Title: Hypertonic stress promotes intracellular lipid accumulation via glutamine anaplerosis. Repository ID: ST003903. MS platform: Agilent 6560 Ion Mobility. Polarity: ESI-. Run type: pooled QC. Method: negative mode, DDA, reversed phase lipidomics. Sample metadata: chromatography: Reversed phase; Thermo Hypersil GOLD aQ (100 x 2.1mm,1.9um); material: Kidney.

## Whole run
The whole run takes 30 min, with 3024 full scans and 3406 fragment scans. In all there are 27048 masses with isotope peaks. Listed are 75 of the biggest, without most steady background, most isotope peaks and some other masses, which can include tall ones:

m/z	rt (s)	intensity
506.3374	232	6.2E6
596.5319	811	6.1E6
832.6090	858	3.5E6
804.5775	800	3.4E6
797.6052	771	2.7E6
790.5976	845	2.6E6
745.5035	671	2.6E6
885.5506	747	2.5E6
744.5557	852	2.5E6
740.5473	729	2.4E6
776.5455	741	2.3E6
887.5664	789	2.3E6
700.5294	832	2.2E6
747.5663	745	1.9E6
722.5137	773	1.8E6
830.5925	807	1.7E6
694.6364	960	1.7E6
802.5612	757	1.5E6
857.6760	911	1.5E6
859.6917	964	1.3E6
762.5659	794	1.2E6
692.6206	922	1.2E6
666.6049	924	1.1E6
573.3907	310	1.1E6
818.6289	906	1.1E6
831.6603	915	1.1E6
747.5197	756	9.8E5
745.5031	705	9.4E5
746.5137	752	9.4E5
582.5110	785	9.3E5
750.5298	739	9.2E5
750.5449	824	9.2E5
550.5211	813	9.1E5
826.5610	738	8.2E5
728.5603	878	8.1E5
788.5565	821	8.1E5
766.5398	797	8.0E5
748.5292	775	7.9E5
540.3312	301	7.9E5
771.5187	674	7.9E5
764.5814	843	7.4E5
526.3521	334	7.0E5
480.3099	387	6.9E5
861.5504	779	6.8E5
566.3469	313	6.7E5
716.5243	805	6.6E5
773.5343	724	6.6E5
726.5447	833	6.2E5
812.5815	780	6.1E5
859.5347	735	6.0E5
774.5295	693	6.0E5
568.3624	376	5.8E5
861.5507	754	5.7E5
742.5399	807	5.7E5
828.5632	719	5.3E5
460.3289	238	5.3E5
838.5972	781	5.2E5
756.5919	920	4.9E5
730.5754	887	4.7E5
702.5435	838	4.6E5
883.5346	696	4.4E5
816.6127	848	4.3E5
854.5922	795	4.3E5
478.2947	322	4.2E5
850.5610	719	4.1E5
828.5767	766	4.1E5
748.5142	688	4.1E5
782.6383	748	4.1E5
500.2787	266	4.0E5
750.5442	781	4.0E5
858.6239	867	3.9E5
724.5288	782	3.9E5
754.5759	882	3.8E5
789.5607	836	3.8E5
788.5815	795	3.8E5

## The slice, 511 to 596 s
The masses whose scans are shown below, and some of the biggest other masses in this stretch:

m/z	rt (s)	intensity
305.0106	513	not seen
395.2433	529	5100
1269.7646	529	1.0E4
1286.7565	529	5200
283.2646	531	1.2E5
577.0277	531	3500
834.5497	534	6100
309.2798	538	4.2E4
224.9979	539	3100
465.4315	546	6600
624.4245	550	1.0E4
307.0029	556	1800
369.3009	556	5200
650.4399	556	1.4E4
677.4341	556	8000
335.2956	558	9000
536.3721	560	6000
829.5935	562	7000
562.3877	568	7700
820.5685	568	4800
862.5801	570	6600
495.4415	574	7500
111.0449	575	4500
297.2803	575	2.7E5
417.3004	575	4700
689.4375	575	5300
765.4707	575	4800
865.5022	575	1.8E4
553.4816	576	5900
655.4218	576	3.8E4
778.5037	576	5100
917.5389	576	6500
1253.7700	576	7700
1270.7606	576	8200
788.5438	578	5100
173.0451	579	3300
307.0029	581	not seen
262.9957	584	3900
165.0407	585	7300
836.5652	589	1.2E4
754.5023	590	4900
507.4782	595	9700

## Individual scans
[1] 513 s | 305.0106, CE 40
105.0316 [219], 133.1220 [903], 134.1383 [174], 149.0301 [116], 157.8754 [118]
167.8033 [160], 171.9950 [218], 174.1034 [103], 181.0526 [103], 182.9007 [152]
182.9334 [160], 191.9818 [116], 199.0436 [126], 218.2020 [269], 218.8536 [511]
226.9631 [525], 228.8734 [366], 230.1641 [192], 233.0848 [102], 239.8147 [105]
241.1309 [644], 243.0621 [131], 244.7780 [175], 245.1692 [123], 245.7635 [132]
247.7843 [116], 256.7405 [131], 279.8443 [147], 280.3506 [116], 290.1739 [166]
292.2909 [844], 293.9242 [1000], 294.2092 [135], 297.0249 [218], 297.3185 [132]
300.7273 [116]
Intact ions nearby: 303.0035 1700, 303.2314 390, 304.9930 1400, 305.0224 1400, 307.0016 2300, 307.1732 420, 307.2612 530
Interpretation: Mass differences fit C6H6 to 226.9631. No confident formula. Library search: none.

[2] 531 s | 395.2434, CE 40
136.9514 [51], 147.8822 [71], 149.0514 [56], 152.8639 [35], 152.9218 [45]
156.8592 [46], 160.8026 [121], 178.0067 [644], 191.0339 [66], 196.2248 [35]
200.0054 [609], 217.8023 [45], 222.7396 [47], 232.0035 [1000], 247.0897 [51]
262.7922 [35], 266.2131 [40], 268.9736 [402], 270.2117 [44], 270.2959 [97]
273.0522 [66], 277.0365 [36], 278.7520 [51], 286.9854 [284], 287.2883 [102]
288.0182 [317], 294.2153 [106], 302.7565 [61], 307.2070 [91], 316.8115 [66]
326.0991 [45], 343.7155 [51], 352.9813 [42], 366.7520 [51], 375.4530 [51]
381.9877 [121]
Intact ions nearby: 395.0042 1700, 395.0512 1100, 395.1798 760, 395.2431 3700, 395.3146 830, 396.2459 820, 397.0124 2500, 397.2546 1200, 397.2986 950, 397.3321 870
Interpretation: Tentative composition C22H35O6-. Much of the strong signal is not assigned to this ion. The spectrum may be mixed.

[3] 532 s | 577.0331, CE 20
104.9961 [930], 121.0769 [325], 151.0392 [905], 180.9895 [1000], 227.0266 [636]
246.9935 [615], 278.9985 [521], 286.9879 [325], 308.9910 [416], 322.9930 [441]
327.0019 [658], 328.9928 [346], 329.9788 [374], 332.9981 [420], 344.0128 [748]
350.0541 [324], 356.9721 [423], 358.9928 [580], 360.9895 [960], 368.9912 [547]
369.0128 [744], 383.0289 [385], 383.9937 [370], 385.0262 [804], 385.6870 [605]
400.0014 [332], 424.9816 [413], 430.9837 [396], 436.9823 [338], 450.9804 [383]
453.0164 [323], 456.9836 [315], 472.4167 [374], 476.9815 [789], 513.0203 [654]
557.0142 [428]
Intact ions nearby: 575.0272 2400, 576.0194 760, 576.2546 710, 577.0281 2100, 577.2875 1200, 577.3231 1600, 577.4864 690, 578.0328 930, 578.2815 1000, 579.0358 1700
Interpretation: No confident formula. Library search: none. The spectrum may be mixed.

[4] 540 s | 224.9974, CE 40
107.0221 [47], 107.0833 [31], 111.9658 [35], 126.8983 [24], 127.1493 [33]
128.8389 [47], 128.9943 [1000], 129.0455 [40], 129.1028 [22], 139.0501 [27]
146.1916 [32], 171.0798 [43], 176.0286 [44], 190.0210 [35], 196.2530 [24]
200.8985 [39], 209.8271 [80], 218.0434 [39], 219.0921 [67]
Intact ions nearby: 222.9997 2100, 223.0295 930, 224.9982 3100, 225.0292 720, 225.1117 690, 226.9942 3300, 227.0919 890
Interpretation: Ranked ion formulas (unconfirmed): C8H5N2O4S- 0.16. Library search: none.

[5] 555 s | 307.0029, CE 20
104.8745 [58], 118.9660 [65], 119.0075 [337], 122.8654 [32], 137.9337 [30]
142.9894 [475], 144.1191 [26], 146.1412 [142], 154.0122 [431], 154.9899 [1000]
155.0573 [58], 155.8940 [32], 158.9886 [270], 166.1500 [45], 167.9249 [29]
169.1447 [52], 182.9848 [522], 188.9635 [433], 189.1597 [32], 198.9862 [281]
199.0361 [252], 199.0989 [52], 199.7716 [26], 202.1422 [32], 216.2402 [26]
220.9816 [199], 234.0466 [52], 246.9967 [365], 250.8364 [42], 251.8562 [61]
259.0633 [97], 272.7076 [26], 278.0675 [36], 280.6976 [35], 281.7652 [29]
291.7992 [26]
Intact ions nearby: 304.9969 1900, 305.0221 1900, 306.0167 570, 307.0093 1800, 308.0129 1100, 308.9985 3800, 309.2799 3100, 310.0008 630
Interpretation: No confident formula. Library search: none.

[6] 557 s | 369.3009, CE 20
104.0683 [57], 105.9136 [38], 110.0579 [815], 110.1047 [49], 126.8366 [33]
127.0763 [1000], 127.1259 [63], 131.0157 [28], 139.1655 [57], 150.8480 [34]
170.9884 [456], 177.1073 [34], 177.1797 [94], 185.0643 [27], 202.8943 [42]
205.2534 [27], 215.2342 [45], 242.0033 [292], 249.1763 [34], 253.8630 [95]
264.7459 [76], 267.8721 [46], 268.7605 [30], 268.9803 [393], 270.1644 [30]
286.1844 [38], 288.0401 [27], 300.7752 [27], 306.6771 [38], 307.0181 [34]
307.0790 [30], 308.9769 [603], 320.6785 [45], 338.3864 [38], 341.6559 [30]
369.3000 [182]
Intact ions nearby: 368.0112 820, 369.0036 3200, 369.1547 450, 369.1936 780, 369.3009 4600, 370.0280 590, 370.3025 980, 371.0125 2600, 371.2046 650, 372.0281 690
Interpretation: Tentative composition C22H41O4-. The spectrum may be mixed.

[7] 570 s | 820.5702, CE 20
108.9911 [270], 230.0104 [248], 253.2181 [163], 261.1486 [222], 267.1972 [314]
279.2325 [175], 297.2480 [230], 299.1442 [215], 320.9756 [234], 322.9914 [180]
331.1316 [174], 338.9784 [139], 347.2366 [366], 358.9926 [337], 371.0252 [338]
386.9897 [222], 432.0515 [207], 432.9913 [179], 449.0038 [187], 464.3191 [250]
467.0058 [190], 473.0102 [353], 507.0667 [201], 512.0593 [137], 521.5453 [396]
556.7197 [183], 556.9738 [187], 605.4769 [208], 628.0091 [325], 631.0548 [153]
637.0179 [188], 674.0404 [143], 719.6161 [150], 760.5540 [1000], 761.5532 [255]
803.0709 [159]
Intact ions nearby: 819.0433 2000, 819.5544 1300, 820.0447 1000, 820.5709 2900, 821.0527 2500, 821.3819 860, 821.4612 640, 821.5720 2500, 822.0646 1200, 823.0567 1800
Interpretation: Tentative composition C43H83NO11P-. The spectrum may be mixed.

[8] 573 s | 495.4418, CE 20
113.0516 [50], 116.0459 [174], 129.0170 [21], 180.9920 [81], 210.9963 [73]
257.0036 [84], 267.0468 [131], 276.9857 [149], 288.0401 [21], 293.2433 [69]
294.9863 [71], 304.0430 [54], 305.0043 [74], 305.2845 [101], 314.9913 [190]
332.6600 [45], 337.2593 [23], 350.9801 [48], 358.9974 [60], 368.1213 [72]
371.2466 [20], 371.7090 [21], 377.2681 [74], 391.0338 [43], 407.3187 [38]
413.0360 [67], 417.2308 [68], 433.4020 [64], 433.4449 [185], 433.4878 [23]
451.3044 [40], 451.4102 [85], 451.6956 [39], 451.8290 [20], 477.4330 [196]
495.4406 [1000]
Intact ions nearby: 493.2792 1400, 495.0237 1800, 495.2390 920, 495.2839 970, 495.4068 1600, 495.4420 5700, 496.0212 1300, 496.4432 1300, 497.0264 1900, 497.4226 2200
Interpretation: Tentative composition C31H59O4-. This scan alone may not settle the call. The spectrum may be mixed.

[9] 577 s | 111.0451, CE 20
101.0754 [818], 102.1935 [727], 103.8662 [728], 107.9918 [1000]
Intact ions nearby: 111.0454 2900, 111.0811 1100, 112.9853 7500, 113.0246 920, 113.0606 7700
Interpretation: Tentative composition C6H7O2-. Much of the strong signal is not assigned to this ion.

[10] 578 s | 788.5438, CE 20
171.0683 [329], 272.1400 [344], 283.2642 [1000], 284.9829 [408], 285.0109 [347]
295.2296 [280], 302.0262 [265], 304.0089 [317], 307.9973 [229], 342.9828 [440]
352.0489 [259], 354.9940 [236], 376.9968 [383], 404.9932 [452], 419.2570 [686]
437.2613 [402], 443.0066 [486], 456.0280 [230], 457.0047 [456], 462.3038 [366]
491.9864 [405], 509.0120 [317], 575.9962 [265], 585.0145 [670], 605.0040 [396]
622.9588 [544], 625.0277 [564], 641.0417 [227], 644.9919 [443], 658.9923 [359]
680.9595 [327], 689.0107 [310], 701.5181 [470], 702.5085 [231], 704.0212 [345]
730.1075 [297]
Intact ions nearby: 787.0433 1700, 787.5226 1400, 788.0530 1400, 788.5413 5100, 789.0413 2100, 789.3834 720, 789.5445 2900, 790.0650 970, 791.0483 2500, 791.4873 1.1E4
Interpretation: Tentative composition C42H79NO10P-.

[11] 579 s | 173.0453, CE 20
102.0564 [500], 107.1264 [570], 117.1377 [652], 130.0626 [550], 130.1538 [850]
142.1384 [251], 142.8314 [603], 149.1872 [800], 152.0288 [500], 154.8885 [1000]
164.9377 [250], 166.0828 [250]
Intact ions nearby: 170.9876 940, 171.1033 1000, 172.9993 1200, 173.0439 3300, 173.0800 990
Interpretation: Tentative composition C7H9O5-. Much of the strong signal is not assigned to this ion.

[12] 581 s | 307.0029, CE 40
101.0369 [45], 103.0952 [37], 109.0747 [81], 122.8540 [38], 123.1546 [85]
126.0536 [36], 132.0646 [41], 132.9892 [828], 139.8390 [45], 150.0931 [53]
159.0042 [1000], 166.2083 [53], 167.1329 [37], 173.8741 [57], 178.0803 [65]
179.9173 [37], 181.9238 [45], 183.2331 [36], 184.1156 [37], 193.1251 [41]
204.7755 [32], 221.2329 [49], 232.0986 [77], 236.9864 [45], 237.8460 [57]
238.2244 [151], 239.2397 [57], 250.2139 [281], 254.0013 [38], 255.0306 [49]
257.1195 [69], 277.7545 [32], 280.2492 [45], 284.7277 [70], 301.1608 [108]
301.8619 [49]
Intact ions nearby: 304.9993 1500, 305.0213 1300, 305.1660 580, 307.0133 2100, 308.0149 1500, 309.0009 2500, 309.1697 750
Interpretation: Ranked ion formulas (unconfirmed): C12H7N2O6S- 0.10. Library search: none.

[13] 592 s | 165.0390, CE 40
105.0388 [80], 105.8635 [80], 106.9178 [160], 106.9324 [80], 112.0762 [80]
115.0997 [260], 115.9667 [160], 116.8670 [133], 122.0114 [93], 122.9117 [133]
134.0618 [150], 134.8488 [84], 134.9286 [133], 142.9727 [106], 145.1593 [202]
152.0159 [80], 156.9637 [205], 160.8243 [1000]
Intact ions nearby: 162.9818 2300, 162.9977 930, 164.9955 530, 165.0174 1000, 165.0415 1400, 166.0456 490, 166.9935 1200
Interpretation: No confident formula. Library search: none. The spectrum may be mixed.

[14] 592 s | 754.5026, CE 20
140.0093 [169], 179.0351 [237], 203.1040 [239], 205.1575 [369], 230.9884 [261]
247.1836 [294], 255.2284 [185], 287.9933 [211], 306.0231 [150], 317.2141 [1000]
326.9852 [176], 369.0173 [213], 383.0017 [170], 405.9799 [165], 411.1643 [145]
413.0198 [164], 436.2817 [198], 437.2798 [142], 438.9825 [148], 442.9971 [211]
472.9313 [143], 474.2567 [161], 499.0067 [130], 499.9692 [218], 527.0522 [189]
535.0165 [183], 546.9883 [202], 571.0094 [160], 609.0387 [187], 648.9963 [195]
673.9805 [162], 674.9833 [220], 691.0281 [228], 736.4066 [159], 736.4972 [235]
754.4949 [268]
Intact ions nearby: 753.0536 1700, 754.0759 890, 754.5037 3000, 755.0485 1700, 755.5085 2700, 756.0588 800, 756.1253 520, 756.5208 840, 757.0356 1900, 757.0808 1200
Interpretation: Tentative composition C41H73NO9P-. Much of the strong signal is not assigned to this ion.

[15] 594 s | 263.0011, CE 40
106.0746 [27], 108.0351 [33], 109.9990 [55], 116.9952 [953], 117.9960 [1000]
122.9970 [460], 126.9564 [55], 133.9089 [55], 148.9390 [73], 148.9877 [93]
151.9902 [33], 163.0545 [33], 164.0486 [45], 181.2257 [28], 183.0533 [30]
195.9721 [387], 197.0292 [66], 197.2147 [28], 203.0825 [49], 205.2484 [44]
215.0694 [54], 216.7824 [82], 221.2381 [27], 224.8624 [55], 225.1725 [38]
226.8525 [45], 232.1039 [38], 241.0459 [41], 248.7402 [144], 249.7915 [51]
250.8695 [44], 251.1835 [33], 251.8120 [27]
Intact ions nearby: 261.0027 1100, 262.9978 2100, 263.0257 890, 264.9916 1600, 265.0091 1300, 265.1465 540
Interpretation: Tentative composition C7H8ClN4O3S-.

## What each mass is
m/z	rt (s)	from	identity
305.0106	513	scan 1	unassigned
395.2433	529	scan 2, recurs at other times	tentatively C22H35O6- (the spectrum may be mixed) (perhaps background, or a peak's tail)
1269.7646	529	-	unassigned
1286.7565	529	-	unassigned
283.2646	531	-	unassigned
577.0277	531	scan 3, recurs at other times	unassigned (perhaps background, or a peak's tail)
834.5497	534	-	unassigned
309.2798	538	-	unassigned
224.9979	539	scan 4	unassigned
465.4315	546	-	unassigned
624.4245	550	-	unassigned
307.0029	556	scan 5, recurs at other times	unassigned (perhaps background, or a peak's tail)
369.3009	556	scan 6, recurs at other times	tentatively C22H41O4- (the spectrum may be mixed) (perhaps background, or a peak's tail)
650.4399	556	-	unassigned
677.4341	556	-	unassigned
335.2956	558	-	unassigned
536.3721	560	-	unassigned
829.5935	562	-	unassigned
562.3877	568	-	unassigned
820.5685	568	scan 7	tentatively C43H83NO11P- (the spectrum may be mixed)
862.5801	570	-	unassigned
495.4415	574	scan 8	tentatively C31H59O4- (the spectrum may be mixed)
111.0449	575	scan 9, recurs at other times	tentatively C6H7O2- (the spectrum may be mixed) (perhaps background, or a peak's tail)
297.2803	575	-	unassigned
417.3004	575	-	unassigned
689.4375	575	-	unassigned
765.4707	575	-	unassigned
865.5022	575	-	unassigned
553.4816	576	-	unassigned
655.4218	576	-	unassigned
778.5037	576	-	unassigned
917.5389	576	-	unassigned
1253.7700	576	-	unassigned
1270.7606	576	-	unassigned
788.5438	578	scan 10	tentatively C42H79NO10P-
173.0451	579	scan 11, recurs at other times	tentatively C7H9O5- (the spectrum may be mixed) (perhaps background, or a peak's tail)
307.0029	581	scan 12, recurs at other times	unassigned (perhaps background, or a peak's tail)
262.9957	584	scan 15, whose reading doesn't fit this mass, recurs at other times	unassigned (perhaps background, or a peak's tail)
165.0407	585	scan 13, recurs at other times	unassigned (perhaps background, or a peak's tail)
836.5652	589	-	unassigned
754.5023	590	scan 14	tentatively C41H73NO9P- (the spectrum may be mixed)
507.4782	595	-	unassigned